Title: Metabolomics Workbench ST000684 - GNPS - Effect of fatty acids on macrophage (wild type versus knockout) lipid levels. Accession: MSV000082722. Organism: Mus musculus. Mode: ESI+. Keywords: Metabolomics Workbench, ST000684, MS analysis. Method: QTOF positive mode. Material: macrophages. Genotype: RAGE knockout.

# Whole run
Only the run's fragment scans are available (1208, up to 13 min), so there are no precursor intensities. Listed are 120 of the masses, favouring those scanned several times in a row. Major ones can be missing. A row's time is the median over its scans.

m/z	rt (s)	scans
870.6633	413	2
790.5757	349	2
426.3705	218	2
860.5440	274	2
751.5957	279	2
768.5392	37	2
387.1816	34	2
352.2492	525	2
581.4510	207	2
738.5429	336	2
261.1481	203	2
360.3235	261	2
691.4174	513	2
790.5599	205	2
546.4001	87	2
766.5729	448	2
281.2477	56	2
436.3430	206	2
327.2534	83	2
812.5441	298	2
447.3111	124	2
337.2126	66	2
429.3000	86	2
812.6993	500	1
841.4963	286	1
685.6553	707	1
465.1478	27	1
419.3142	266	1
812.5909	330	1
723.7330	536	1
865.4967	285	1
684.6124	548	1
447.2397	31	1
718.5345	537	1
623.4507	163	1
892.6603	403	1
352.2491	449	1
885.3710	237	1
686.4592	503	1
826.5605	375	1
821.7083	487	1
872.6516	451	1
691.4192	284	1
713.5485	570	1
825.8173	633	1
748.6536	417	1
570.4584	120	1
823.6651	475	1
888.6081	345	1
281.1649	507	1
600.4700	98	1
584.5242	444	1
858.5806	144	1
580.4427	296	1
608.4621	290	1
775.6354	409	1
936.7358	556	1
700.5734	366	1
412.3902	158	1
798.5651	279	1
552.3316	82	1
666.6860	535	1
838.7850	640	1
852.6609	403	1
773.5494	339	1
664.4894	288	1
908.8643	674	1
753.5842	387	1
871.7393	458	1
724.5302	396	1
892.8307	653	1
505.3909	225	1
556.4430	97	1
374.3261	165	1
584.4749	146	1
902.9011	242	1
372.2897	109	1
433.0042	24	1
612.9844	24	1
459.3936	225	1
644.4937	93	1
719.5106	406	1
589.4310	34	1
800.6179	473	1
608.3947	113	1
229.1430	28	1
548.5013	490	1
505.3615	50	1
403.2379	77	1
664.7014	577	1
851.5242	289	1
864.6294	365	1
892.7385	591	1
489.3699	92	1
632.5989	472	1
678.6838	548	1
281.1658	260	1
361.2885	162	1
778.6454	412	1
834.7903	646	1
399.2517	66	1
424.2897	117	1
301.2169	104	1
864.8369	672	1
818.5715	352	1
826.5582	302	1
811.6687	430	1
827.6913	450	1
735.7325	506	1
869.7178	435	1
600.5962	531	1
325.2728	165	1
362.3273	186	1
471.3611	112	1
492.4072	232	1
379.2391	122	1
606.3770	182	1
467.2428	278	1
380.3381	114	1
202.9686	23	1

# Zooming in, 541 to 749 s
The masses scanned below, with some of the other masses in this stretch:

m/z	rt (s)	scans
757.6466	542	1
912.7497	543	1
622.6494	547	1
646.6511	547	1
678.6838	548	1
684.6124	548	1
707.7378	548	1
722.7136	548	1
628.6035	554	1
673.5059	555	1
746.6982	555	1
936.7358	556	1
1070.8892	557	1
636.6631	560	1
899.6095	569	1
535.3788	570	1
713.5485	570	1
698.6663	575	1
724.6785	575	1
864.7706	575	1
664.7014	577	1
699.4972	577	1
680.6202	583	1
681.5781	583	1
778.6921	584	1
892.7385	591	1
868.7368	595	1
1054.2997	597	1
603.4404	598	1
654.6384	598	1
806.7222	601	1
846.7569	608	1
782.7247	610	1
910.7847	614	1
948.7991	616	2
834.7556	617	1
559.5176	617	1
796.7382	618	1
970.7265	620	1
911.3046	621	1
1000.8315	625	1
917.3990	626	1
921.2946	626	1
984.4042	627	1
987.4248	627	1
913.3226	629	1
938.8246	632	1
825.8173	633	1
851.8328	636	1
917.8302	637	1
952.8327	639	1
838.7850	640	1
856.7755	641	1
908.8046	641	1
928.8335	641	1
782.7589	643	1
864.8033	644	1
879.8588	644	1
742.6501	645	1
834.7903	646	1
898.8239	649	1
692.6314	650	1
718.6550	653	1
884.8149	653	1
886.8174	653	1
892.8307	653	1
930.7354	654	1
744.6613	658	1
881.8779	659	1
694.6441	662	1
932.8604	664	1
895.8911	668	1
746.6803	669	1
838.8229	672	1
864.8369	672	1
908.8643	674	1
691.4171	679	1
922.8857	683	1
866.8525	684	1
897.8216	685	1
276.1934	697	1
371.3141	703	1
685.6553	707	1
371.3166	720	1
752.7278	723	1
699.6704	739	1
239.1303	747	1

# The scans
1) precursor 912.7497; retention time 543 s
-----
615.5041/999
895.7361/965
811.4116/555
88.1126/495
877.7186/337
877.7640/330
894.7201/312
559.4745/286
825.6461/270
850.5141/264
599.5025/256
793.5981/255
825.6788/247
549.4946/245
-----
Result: Tentative composition C57H100NO7+. What was isolated is the M+2 isotope of that ion.

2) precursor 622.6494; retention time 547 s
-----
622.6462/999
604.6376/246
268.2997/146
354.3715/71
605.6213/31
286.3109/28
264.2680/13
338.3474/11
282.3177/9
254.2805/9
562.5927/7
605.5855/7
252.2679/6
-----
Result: The ion is C41H84NO2+. Class: Fatty Acyls.
Annotated peaks:
  264.2680 C18H34N+
  268.2997 C18H38N+
  286.3109 C18H40NO+
  354.3715 C23H48NO+
  604.6376 C41H82NO+ loss of H2O
  605.6213 C41H81O2+ loss of NH3
  622.6462 C41H84NO2+ precursor

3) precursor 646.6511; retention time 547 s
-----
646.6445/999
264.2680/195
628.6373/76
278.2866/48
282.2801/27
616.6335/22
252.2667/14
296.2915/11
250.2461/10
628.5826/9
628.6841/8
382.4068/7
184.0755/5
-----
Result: The ion is C43H84NO2+.
Annotated peaks:
  252.2667 C17H34N+
  264.2680 C18H34N+
  282.2801 C18H36NO+
  628.6373 C43H82NO+ loss of H2O
  646.6445 C43H84NO2+ precursor

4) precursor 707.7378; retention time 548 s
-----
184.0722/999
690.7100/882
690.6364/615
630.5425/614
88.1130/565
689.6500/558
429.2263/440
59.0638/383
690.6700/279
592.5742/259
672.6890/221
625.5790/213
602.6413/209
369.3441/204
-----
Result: Mass differences fit NH3 to 690.7100. Fragments with one fitting formula: 88.1130 C5H14N+.

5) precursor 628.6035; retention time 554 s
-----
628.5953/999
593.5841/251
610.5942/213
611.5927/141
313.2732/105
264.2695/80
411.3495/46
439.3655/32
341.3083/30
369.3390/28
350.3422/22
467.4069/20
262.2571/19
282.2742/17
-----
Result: [M+H-H2O]+ of Cer 18:1;O2/24:2, C42H79NO3 (rule-based lipid annotation).
Annotated peaks:
  264.2695 C18H34N+
  350.3422 C23H44NO+
  610.5942 C42H76NO+ loss of H2O
  628.5953 C42H78NO2+ precursor

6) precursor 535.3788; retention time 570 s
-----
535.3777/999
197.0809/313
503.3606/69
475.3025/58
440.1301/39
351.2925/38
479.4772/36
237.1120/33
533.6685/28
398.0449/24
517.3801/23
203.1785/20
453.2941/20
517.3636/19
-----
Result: Ranked ion formulas (unconfirmed): C27H55N2O6S+ 0.08.

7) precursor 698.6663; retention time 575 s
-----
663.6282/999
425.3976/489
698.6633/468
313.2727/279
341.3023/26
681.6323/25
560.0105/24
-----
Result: DG 16:0_24:0, C43H84O5, [M+NH4]+; diacylglycerol by its class-specific fragments.
Annotated peaks:
  313.2727 C19H37O3+
  425.3976 C27H53O3+
  663.6282 C43H83O4+ loss of H2O + NH3
  698.6633 C43H88NO5+ precursor

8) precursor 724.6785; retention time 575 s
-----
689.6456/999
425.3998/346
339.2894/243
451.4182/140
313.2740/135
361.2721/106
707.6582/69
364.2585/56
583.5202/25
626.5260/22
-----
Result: DG 42:1, C45H86O5, [M+NH4]+; diacylglycerol by its class-specific fragments.
Annotated peaks:
  313.2740 C19H37O3+
  339.2894 C21H39O3+
  361.2721 C23H37O3+
  425.3998 C27H53O3+
  689.6456 C45H85O4+ loss of H2O + NH3
  707.6582 C45H87O5+ loss of NH3

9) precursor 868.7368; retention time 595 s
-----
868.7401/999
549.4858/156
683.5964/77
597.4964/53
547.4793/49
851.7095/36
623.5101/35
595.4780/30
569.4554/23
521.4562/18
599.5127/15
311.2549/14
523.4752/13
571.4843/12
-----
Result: The ion is C55H98NO6+. Class: Glycerolipids.
Annotated peaks:
  521.4562 C33H61O4+
  549.4858 C35H65O4+
  569.4554 C37H61O4+
  683.5964 C45H79O4+
  851.7095 C55H95O6+ loss of NH3
  868.7401 C55H98NO6+ precursor

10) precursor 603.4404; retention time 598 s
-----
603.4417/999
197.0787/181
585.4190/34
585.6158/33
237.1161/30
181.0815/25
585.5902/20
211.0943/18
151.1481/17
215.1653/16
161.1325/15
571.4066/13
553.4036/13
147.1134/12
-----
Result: Fragments with one fitting formula: 161.1325 C12H17+, 151.1481 C11H19+.

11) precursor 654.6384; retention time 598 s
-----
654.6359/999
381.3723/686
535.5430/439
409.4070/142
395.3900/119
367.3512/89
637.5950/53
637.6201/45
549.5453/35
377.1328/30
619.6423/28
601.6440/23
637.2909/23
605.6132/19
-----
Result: Ranked ion formulas (unconfirmed): C41H84NO4+ 0.68. Under C41H84NO4+: peaks explained: 535.5430 C36H71O2+, 409.4070 C27H53O2+, 395.3900 C26H51O2+, 381.3723 C25H49O2+.

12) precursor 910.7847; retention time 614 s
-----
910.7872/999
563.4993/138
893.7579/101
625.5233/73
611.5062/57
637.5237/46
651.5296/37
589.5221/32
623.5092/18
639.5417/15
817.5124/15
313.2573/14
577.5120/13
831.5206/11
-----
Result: The ion is C58H104NO6+.
Annotated peaks:
  563.4993 C36H67O4+
  611.5062 C40H67O4+
  625.5233 C41H69O4+
  637.5237 C42H69O4+
  651.5296 C43H71O4+
  893.7579 C58H101O6+ loss of NH3
  910.7872 C58H104NO6+ precursor

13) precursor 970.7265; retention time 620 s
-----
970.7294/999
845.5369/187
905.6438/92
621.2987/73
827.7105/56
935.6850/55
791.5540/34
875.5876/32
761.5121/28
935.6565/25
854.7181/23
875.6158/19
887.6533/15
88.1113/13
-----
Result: Mass differences fit H2O + NH3 to 935.6850. Fragments with one fitting formula: 88.1113 C5H14N+.

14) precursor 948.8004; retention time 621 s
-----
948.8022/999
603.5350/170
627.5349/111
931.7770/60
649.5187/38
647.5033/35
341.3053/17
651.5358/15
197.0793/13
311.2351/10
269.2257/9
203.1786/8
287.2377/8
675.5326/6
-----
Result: Lipid: TG 58:8 (C61H102O6, [M+NH4]+).
Annotated peaks:
  197.0793 C10H13O4+
  203.1786 C15H23+
  269.2257 C20H29+
  287.2377 C20H31O+
  311.2351 C22H31O+
  341.3053 C21H41O3+
  603.5350 C39H71O4+
  627.5349 C41H71O4+
  647.5033 C43H67O4+
  649.5187 C43H69O4+
  651.5358 C43H71O4+
  931.7770 C61H103O6+ loss of NH3
  948.8022 C61H106NO6+ precursor

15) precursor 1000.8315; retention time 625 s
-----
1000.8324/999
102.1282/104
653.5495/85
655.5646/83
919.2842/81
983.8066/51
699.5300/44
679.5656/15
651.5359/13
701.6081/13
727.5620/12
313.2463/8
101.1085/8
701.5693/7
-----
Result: The ion is C65H110NO6+.
Annotated peaks:
  651.5359 C43H71O4+
  653.5495 C43H73O4+
  655.5646 C43H75O4+
  679.5656 C45H75O4+
  699.5300 C47H71O4+
  701.5693 C44H77O6+
  701.6081 C45H81O5+
  727.5620 C49H75O4+
  983.8066 C65H107O6+ loss of NH3
  1000.8324 C65H110NO6+ precursor

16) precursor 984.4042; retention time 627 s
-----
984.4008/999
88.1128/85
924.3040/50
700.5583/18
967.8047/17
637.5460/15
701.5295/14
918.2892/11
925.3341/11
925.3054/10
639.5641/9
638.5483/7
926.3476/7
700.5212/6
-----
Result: Mass differences fit C3H9N to 925.3341. Fragments with one fitting formula: 88.1128 C5H14N+.

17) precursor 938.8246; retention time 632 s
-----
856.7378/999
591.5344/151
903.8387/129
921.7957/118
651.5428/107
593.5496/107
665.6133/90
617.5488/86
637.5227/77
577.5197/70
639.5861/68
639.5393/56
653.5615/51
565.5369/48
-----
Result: The ion is C60H108NO6+.
Annotated peaks:
  565.5369 C40H69O+
  577.5197 C37H69O4+
  591.5344 C38H71O4+
  593.5496 C38H73O4+
  617.5488 C40H73O4+
  637.5227 C42H69O4+
  639.5393 C42H71O4+
  856.7378 C54H98NO6+ loss of C6H10
  921.7957 C60H105O6+ loss of NH3

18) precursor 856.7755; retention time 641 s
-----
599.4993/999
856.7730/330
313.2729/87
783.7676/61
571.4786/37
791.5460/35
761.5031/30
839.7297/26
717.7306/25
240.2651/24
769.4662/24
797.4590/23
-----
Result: The ion is C53H103NNaO5+. Another ion of the same compound would help confirm this.
Annotated peaks:
  313.2729 C19H37O3+
  599.4993 C37H68NaO4+
  856.7730 C53H103NNaO5+ precursor

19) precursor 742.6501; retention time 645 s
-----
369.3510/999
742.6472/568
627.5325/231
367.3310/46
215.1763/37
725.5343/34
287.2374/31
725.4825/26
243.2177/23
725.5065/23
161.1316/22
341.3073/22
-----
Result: The ion is C51H84NO2+. This scan alone may not settle the call.
Annotated peaks:
  369.3510 C27H45+
  742.6472 C51H84NO2+ precursor

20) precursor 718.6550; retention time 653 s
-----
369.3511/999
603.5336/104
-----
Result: Tentatively the lipid CE 22:4 (C49H80O2, [M+NH4]+).
Annotated peaks:
  369.3511 C27H45+

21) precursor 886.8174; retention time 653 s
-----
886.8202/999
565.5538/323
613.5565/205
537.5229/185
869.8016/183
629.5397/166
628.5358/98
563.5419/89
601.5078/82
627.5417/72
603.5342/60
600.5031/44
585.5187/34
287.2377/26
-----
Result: The ion is C57H108NO5+.
Annotated peaks:
  287.2377 C20H31O+
  537.5229 C35H69O3+
  563.5419 C37H71O3+
  565.5538 C37H73O3+
  603.5342 C39H71O4+
  613.5565 C41H73O3+
  869.8016 C57H105O5+ loss of NH3
  886.8202 C57H108NO5+ precursor

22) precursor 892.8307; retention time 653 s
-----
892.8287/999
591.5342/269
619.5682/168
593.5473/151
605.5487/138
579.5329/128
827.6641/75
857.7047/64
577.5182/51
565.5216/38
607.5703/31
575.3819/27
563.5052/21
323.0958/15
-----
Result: Level 3: TG 53:1 | C56H106O6 | [M+NH4]+.
Annotated peaks:
  563.5052 C36H67O4+
  565.5216 C36H69O4+
  577.5182 C37H69O4+
  579.5329 C37H71O4+
  591.5342 C38H71O4+
  593.5473 C38H73O4+
  605.5487 C39H73O4+
  607.5703 C39H75O4+
  619.5682 C40H75O4+
  892.8287 C56H110NO6+ precursor

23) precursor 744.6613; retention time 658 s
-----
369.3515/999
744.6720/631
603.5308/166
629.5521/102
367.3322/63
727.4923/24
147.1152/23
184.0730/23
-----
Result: Lipid: CE 24:5 (C51H82O2, [M+NH4]+). Double-bond position and branching are not determined.
Annotated peaks:
  369.3515 C27H45+
  744.6720 C51H86NO2+ precursor

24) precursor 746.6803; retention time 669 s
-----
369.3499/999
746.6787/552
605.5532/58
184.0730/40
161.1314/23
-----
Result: Lipid: CE 24:4 (C51H84O2, [M+NH4]+).
Annotated peaks:
  369.3499 C27H45+
  746.6787 C51H88NO2+ precursor

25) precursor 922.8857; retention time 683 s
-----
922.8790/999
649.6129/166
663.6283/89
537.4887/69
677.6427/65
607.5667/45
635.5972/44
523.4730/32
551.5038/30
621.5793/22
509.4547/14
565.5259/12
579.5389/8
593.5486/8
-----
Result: Ion C58H116NO6+, likely [M+NH4]+ of C58H112O6; structure open.
Annotated peaks:
  509.4547 C32H61O4+
  523.4730 C33H63O4+
  537.4887 C34H65O4+
  551.5038 C35H67O4+
  579.5389 C37H71O4+
  593.5486 C38H73O4+
  607.5667 C39H75O4+
  621.5793 C40H77O4+
  635.5972 C41H79O4+
  649.6129 C42H81O4+
  663.6283 C43H83O4+
  677.6427 C44H85O4+
  922.8790 C58H116NO6+ precursor

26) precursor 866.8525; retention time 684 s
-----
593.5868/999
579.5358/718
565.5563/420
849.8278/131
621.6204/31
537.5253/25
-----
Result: Tentative composition C55H112NO5+.
Annotated peaks:
  565.5563 C37H73O3+
  593.5868 C39H77O3+
  849.8278 C55H109O5+ loss of NH3

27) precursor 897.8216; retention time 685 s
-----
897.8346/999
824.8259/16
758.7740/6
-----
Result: Tentative composition C57H110NaO5+.

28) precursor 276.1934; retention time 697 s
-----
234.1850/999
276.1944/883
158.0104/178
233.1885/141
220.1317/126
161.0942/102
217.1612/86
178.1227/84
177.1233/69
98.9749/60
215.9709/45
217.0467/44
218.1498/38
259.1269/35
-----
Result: Mass differences fit HNCO to 233.1885, C4H8 to 220.1317.

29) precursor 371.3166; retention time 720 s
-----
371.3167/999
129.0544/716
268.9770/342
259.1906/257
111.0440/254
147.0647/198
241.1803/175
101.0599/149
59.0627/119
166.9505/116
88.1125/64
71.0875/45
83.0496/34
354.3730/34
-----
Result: Ion C22H43O4+, likely [M+H]+ of C22H42O4; structure open.
Annotated peaks:
  83.0496 C5H7O+
  101.0599 C5H9O2+
  111.0440 C6H7O2+
  129.0544 C6H9O3+
  147.0647 C6H11O4+
  241.1803 C14H25O3+
  259.1906 C14H27O4+
  371.3167 C22H43O4+ precursor

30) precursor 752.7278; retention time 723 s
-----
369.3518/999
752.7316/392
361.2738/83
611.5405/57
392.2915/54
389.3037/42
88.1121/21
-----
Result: CE 24:1, C51H90O2, [M+NH4]+; cholesteryl ester by its class-specific fragments.
Annotated peaks:
  369.3518 C27H45+
  752.7316 C51H94NO2+ precursor

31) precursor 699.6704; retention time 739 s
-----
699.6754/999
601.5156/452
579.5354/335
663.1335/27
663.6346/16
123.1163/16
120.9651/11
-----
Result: Likely inorganic or metal-containing ion.

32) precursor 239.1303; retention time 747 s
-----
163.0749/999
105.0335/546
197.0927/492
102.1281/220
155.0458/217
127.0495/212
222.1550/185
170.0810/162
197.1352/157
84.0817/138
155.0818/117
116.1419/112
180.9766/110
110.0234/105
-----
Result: Fragments with one fitting formula: 84.0817 C5H10N+.

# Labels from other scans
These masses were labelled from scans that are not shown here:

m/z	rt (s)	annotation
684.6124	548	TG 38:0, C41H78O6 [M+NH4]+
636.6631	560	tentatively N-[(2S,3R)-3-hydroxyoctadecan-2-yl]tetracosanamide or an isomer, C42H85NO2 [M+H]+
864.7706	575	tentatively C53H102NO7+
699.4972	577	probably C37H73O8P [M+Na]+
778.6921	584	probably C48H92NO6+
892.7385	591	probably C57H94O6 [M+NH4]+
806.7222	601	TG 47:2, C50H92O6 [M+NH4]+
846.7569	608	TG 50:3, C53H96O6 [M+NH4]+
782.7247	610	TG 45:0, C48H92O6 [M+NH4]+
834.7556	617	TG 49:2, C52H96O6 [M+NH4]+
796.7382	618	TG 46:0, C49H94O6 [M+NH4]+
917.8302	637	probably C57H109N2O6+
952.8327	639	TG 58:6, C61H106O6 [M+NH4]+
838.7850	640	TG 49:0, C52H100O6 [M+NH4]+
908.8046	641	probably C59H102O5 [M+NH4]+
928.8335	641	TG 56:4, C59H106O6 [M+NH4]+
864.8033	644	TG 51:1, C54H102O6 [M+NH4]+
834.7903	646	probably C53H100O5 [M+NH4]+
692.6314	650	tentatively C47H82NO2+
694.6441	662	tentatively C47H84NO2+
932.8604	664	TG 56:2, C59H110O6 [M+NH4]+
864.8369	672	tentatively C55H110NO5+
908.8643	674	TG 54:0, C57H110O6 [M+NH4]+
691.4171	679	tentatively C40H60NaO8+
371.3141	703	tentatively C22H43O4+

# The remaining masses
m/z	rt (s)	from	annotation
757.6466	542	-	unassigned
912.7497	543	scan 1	perhaps an isotope peak of C57H100NO7+
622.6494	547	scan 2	C41H84NO2+
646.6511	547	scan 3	C43H84NO2+
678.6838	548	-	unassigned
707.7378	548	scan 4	unassigned
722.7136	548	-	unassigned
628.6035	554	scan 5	Cer 18:1;O2/24:2, C42H79NO3 [M+H-H2O]+
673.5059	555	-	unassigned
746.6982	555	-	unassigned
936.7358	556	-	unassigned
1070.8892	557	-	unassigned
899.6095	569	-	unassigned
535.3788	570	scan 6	unassigned
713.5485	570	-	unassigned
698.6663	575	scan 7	DG 16:0_24:0, C43H84O5 [M+NH4]+
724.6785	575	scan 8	DG 42:1, C45H86O5 [M+NH4]+
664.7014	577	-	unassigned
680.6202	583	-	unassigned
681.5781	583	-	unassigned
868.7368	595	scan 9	C55H98NO6+
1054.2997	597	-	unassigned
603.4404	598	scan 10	unassigned
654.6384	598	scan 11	unassigned
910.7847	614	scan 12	C58H104NO6+
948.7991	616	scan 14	TG 58:8, C61H102O6 [M+NH4]+
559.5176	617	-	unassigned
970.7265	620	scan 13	unassigned
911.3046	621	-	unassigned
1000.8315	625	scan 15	C65H110NO6+
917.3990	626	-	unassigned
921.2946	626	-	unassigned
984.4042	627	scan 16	unassigned
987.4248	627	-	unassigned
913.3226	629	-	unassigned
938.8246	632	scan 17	C60H108NO6+
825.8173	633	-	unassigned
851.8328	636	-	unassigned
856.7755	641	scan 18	probably C53H103NNaO5+
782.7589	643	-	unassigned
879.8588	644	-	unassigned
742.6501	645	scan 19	probably C51H84NO2+
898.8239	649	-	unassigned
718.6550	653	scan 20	tentatively CE 22:4, C49H80O2 [M+NH4]+
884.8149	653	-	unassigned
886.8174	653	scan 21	C57H108NO5+
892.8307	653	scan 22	TG 53:1, C56H106O6 [M+NH4]+
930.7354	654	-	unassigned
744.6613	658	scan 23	CE 24:5, C51H82O2 [M+NH4]+
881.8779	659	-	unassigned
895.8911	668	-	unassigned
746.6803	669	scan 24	CE 24:4, C51H84O2 [M+NH4]+
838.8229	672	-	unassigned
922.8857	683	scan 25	probably C58H112O6 [M+NH4]+
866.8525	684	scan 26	tentatively C55H112NO5+
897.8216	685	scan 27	tentatively C57H110NaO5+
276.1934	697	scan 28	unassigned
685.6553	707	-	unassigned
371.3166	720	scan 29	probably C22H42O4 [M+H]+
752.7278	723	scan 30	CE 24:1, C51H90O2 [M+NH4]+
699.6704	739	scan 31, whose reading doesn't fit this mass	unassigned
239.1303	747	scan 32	unassigned